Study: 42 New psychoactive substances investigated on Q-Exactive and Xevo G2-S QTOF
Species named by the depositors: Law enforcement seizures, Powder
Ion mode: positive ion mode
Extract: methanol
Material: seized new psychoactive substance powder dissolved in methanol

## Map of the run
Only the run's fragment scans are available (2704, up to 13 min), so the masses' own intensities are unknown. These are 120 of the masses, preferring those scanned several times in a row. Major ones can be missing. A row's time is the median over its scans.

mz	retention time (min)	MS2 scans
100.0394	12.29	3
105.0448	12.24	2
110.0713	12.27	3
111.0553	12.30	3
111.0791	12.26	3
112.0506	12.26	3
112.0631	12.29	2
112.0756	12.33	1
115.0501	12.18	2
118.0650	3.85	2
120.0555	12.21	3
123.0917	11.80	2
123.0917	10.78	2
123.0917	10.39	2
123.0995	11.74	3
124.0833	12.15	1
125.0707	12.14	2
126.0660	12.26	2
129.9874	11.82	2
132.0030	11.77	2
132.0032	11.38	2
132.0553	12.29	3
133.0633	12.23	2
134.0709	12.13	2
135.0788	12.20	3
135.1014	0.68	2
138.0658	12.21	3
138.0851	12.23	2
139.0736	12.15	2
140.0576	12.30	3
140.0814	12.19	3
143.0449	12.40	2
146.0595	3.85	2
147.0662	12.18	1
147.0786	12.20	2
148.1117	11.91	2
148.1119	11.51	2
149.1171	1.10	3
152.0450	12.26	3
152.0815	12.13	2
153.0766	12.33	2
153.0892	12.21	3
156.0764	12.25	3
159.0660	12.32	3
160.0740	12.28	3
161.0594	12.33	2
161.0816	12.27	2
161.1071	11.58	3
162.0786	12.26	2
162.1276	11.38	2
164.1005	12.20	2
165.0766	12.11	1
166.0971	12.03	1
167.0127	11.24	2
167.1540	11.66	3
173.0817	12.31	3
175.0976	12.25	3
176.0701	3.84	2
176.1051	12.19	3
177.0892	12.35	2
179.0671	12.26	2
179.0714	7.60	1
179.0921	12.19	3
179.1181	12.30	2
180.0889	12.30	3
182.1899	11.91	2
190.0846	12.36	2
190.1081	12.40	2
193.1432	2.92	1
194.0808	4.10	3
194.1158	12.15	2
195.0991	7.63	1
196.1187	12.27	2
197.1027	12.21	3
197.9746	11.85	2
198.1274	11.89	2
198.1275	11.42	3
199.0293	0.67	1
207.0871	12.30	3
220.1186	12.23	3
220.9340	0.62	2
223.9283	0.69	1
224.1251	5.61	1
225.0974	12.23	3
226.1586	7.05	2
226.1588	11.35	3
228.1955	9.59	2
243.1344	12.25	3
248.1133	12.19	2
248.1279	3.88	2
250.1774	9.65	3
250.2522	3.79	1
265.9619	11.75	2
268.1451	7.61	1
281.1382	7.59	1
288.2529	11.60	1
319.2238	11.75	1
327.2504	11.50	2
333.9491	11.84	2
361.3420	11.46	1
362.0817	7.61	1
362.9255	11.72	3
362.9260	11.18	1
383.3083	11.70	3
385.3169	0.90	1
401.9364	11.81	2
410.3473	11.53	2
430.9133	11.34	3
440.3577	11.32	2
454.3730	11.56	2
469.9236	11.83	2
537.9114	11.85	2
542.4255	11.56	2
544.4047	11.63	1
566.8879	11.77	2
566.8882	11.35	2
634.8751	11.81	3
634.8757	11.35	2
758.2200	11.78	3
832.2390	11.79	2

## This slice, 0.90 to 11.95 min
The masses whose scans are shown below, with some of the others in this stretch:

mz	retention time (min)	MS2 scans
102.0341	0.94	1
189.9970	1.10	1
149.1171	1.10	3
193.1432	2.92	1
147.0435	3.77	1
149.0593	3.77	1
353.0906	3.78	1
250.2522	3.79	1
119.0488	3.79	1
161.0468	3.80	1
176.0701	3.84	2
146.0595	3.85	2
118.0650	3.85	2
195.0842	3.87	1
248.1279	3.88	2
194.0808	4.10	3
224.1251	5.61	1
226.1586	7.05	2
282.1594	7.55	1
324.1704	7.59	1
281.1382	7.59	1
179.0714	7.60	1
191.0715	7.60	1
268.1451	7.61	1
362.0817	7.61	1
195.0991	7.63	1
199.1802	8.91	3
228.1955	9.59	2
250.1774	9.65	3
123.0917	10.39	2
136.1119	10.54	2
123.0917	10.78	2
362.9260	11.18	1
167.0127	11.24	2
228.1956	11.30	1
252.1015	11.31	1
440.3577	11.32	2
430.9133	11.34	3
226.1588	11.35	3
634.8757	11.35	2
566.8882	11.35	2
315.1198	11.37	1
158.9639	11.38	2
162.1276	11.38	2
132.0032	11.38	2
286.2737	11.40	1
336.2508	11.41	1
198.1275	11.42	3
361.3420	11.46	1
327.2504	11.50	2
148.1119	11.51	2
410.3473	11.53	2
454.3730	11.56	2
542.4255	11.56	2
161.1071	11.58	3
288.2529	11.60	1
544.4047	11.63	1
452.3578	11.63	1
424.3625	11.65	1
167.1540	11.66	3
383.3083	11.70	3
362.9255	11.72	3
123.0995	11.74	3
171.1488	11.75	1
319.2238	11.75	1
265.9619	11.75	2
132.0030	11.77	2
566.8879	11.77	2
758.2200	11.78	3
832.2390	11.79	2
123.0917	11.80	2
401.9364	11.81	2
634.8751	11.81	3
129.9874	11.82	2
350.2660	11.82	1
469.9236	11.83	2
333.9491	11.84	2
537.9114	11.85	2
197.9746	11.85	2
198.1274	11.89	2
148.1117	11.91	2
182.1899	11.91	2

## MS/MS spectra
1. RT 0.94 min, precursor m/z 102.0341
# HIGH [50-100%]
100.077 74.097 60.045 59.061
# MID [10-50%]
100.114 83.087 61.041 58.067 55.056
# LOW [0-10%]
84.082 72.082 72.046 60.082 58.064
Not annotated.

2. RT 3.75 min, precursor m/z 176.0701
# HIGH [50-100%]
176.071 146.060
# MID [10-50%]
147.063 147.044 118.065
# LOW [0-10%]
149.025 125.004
Tentative composition C10H10NO2+.
Peaks: 176.071 C10H10NO2+ precursor | 147.044 C9H7O2+ loss of CH3N | 146.060 C9H8NO+ loss of CH2O | 118.065 C8H8N+ loss of C2H2O2

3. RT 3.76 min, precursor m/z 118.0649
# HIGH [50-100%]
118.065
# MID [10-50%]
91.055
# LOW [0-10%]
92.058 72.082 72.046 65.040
Composition C8H8N+; not identified further.
Peaks: 118.065 C8H8N+ precursor | 91.055 C7H7+ loss of HCN

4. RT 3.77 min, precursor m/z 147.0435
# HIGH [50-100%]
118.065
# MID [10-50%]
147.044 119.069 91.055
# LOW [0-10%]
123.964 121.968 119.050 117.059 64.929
Tentative composition C9H7O2+. Some main peaks are unassigned, so the spectrum may be mixed.

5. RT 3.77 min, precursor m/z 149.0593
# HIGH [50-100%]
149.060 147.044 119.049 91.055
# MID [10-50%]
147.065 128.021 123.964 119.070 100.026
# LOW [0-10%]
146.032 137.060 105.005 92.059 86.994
Ranked ion formulas (unconfirmed): C9H9O2+ 0.71. Assuming C9H9O2+: fragments: 119.049 C8H7O+, 91.055 C7H7+. Mass differences fit CH2O to 119.049.

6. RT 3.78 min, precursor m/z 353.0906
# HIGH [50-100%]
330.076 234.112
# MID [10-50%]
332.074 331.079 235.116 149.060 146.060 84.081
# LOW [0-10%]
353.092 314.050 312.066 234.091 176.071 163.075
Reads as calcium adduct ion (CaC16H20NO4Na+).

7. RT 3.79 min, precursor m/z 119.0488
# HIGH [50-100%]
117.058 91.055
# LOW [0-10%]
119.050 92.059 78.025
Tentative composition C8H7O+. May be an in-source fragment.

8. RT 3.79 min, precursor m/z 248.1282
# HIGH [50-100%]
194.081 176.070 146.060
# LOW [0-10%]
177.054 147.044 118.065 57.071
Composition C14H18NO3+; not identified further.
Peaks: 194.081 C10H12NO3+ loss of C4H6 | 177.054 C10H9O3+ loss of C4H9N | 176.070 C10H10NO2+ loss of C4H8O | 147.044 C9H7O2+ | 146.060 C9H8NO+ | 118.065 C8H8N+ | 57.071 C4H9+

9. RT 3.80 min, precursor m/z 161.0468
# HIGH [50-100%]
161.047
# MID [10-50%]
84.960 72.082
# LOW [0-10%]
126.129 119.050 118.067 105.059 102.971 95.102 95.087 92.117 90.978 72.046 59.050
Low-mass fragments fit 59.050 C3H7O+.

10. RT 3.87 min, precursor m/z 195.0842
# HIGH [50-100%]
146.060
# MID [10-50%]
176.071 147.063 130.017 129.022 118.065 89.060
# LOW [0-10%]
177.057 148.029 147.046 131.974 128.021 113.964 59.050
Low-mass fragments fit 59.050 C3H7O+.

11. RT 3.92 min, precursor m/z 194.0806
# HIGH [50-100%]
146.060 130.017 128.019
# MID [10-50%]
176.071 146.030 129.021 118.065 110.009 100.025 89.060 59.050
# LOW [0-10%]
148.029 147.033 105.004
Tentative composition C10H12NO3+. Some main peaks are unassigned, so the spectrum may be mixed.

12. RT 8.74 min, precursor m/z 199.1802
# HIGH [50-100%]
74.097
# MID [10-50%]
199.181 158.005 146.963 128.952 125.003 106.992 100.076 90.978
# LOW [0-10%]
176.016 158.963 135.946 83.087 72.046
Likely formula C11H22N2O ([M+H]+, ion C11H23N2O+).

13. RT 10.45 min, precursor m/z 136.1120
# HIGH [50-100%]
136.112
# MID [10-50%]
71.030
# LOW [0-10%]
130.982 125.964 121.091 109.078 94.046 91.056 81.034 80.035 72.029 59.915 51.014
Composition C9H14N+; not identified further.

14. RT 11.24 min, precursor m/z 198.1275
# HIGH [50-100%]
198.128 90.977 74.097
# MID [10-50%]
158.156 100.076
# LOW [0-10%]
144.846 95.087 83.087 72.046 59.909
Low-mass fragments fit 74.097 C4H12N+.

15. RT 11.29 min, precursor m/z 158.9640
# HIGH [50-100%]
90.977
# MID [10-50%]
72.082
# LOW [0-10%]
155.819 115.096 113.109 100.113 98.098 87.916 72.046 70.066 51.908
Not annotated.

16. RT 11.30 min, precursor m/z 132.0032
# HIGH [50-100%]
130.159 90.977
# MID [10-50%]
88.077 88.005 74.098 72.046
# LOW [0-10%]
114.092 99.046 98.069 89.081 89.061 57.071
No confident match or formula.

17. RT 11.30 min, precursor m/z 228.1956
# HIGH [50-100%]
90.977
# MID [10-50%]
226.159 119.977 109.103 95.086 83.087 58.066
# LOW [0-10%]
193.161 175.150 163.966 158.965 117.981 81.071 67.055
Composition C13H26NO2+; not identified further. Some main peaks are unassigned, so the spectrum may be mixed.

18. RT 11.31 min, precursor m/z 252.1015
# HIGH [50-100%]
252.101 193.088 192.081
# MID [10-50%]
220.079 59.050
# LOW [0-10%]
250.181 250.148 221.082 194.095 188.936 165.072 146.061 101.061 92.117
[M+H]+ of C16H13NO2; best candidate, uncertain: methyl benzo[b][1]benzazepine-11-carboxylate, COC(=O)N1c2ccccc2C=Cc2ccccc21.
Peaks: 252.101 C16H14NO2+ precursor | 192.081 C14H10N+ loss of C2H4O2 | 165.072 C13H9+ loss of C3H5NO2 | 146.061 C9H8NO+ | 59.050 C3H7O+
Chance of each structure for C16H13NO2 [M+H]+: methyl benzo[b][1]benzazepine-11-carboxylate, COC(=O)N1c2ccccc2C=Cc2ccccc21 0.58 | not listed 0.42

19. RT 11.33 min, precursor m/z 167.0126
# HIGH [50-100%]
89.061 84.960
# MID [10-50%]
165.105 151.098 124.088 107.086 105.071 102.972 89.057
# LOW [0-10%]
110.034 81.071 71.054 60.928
Reads as calcium adduct ion (CaC5H7N2O2+). This scan alone may not settle the call.

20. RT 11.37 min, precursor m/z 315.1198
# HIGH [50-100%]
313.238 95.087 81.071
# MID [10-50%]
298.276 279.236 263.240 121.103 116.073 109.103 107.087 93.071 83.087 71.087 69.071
Low-mass fragments fit 121.103 C9H13+, 116.073 C5H10NO2+, 109.103 C8H13+, 107.087 C8H11+, 95.087 C7H11+, 93.071 C7H9+, 83.087 C6H11+, 81.071 C6H9+, 71.087 C5H11+, 69.071 C5H9+.

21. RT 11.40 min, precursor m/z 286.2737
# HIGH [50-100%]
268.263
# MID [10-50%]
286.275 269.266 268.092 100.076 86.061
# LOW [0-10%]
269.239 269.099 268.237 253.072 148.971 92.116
Composition C17H36NO2+; not identified further. This scan alone may not settle the call.
Peaks: 286.275 C17H36NO2+ precursor | 268.263 C17H34NO+ loss of H2O | 100.076 C5H10NO+ | 86.061 C4H8NO+

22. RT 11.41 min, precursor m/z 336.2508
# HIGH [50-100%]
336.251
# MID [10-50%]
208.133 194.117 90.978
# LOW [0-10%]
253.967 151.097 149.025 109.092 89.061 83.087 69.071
Tentative composition C18H35NNaO3+.
Peaks: 336.251 C18H35NNaO3+ precursor | 208.133 C10H19NNaO2+ | 194.117 C9H17NNaO2+ | 83.087 C6H11+ | 69.071 C5H9+
Chance of each structure for C18H35NO3 [M+Na]+: N-palmitoylglycine, CCCCCCCCCCCCCCCC(=O)NCC(=O)O 0.25 | 9-(nonanoylamino)nonanoic Acid, CCCCCCCCC(=O)NCCCCCCCCC(=O)O 0.06 | not listed 0.69

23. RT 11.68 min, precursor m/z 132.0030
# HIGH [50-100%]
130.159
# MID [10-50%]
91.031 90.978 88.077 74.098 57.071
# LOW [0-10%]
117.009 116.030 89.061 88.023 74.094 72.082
No confident match or formula.

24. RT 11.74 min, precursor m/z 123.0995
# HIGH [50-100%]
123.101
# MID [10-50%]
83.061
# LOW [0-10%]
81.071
Tentative composition C8H12N+. The selected precursor is its M+1 isotope peak.

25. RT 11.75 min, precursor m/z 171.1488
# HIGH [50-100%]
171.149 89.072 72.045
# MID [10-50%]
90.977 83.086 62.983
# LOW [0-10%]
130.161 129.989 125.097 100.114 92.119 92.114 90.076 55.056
Likely 3-Cyclohexyl-1,1-dimethylurea, CN(C)C(=O)NC1CCCCC1 (C9H18N2O, [M+H]+).
Peaks: 171.149 C9H19N2O+ precursor | 125.097 C8H13O+ loss of CH6N2 | 100.114 C6H14N+ (*NC1CCCCC1) | 89.072 C3H9N2O+ loss of C6H10 | 83.086 C6H11+ (*C1CCCCC1) | 72.045 C3H6NO+ loss of C6H13N | 55.056 C4H7+
Chance of each structure for C9H18N2O [M+H]+: 3-Cyclohexyl-1,1-dimethylurea, CN(C)C(=O)NC1CCCCC1 0.71 | not listed 0.29

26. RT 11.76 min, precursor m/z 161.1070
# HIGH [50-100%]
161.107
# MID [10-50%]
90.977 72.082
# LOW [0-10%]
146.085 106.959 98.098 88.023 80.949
Tentative composition C10H13N2+.

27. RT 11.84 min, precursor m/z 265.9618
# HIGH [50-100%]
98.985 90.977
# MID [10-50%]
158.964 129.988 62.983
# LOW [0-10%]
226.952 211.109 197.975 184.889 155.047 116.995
Likely inorganic or metal-containing ion.

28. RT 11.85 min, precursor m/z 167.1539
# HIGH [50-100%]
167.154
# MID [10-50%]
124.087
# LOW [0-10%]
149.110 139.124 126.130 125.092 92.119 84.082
Low-mass fragments fit 139.124 C8H15N2+, 84.082 C5H10N+.

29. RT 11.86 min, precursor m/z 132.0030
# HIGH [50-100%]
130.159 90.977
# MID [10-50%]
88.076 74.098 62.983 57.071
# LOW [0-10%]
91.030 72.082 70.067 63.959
Not annotated.

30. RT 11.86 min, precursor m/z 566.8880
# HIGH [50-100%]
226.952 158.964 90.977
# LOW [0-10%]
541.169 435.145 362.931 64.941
Likely salt cluster ion.

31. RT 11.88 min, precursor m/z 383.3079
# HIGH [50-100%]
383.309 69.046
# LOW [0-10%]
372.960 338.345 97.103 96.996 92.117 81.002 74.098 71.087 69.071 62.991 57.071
Ranked ion formulas (unconfirmed): C25H39N2O+ 0.16; C22H43N2OS+ 0.09. Low-mass fragments fit 97.103 C7H13+, 69.071 C5H9+, 69.046 C3H5N2+.

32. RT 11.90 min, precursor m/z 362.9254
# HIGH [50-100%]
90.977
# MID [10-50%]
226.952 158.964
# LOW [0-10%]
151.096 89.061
Likely salt cluster ion.

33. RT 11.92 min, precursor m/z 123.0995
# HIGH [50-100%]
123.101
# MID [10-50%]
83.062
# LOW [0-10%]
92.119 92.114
Tentative composition C8H12N+. The selected precursor is its M+1 isotope peak.

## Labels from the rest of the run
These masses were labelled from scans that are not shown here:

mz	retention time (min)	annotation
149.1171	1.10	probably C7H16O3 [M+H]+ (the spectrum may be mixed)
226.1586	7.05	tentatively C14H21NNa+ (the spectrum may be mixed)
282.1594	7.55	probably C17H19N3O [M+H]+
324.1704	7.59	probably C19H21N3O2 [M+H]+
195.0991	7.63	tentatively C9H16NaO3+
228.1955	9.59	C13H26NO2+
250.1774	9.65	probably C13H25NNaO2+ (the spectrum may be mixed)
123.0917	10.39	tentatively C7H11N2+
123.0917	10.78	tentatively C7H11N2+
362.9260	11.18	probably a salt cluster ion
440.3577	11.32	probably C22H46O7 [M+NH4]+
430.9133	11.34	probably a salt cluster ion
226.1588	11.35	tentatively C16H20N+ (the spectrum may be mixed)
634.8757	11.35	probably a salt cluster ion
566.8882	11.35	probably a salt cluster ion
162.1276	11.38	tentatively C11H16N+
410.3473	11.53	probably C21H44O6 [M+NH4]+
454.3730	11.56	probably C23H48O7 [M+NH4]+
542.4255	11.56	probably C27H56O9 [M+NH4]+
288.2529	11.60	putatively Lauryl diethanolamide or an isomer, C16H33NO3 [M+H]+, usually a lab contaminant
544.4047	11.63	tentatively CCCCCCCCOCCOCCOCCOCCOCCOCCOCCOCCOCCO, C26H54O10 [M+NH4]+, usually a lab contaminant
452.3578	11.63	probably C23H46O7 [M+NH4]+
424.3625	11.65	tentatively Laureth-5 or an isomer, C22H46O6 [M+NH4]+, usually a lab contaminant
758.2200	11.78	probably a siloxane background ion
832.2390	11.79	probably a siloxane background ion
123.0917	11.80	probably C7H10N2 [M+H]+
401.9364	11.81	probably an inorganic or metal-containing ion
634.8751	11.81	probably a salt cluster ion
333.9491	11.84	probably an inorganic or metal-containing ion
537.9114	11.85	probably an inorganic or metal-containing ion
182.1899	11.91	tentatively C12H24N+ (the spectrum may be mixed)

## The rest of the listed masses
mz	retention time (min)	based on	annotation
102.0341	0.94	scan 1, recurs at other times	unlabelled (perhaps background, or a peak's tail)
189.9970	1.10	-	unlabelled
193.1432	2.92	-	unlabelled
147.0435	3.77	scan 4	tentatively C9H7O2+ (the spectrum may be mixed)
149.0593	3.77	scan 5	unlabelled
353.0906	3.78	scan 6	probably a calcium adduct ion
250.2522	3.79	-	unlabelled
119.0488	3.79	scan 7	tentatively C8H7O+
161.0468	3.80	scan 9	unlabelled
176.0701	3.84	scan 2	tentatively C10H10NO2+
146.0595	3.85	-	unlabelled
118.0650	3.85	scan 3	C8H8N+
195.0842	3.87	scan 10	unlabelled
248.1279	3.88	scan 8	C14H18NO3+
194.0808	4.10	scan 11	tentatively C10H12NO3+ (the spectrum may be mixed)
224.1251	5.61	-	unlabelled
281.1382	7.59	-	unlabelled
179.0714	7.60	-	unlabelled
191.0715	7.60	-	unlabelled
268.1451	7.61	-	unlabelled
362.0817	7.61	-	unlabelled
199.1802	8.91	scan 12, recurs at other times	probably C11H22N2O [M+H]+ (perhaps background, or a peak's tail)
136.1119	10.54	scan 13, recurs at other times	probably C9H14N+ (perhaps background, or a peak's tail)
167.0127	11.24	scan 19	probably a calcium adduct ion
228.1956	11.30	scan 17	probably C13H26NO2+ (the spectrum may be mixed)
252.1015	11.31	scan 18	tentatively methyl benzo[b][1]benzazepine-11-carboxylate, C16H13NO2 [M+H]+
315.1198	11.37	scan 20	unlabelled
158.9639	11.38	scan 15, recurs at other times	unlabelled (perhaps background, or a peak's tail)
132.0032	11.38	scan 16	unlabelled
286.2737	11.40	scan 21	probably C17H36NO2+
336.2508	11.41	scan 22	tentatively C18H35NNaO3+
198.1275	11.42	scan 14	unlabelled
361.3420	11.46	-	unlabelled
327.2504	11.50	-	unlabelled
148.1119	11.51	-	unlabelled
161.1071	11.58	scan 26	tentatively C10H13N2+
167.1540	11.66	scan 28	unlabelled
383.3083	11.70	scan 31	unlabelled
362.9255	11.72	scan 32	probably a salt cluster ion
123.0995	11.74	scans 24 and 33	perhaps an isotope peak of C8H12N+
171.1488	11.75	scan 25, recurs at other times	likely 3-Cyclohexyl-1,1-dimethylurea, C9H18N2O [M+H]+ (perhaps background, or a peak's tail)
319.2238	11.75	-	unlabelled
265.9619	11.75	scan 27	probably an inorganic or metal-containing ion
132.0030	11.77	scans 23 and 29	unlabelled
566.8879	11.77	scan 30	probably a salt cluster ion
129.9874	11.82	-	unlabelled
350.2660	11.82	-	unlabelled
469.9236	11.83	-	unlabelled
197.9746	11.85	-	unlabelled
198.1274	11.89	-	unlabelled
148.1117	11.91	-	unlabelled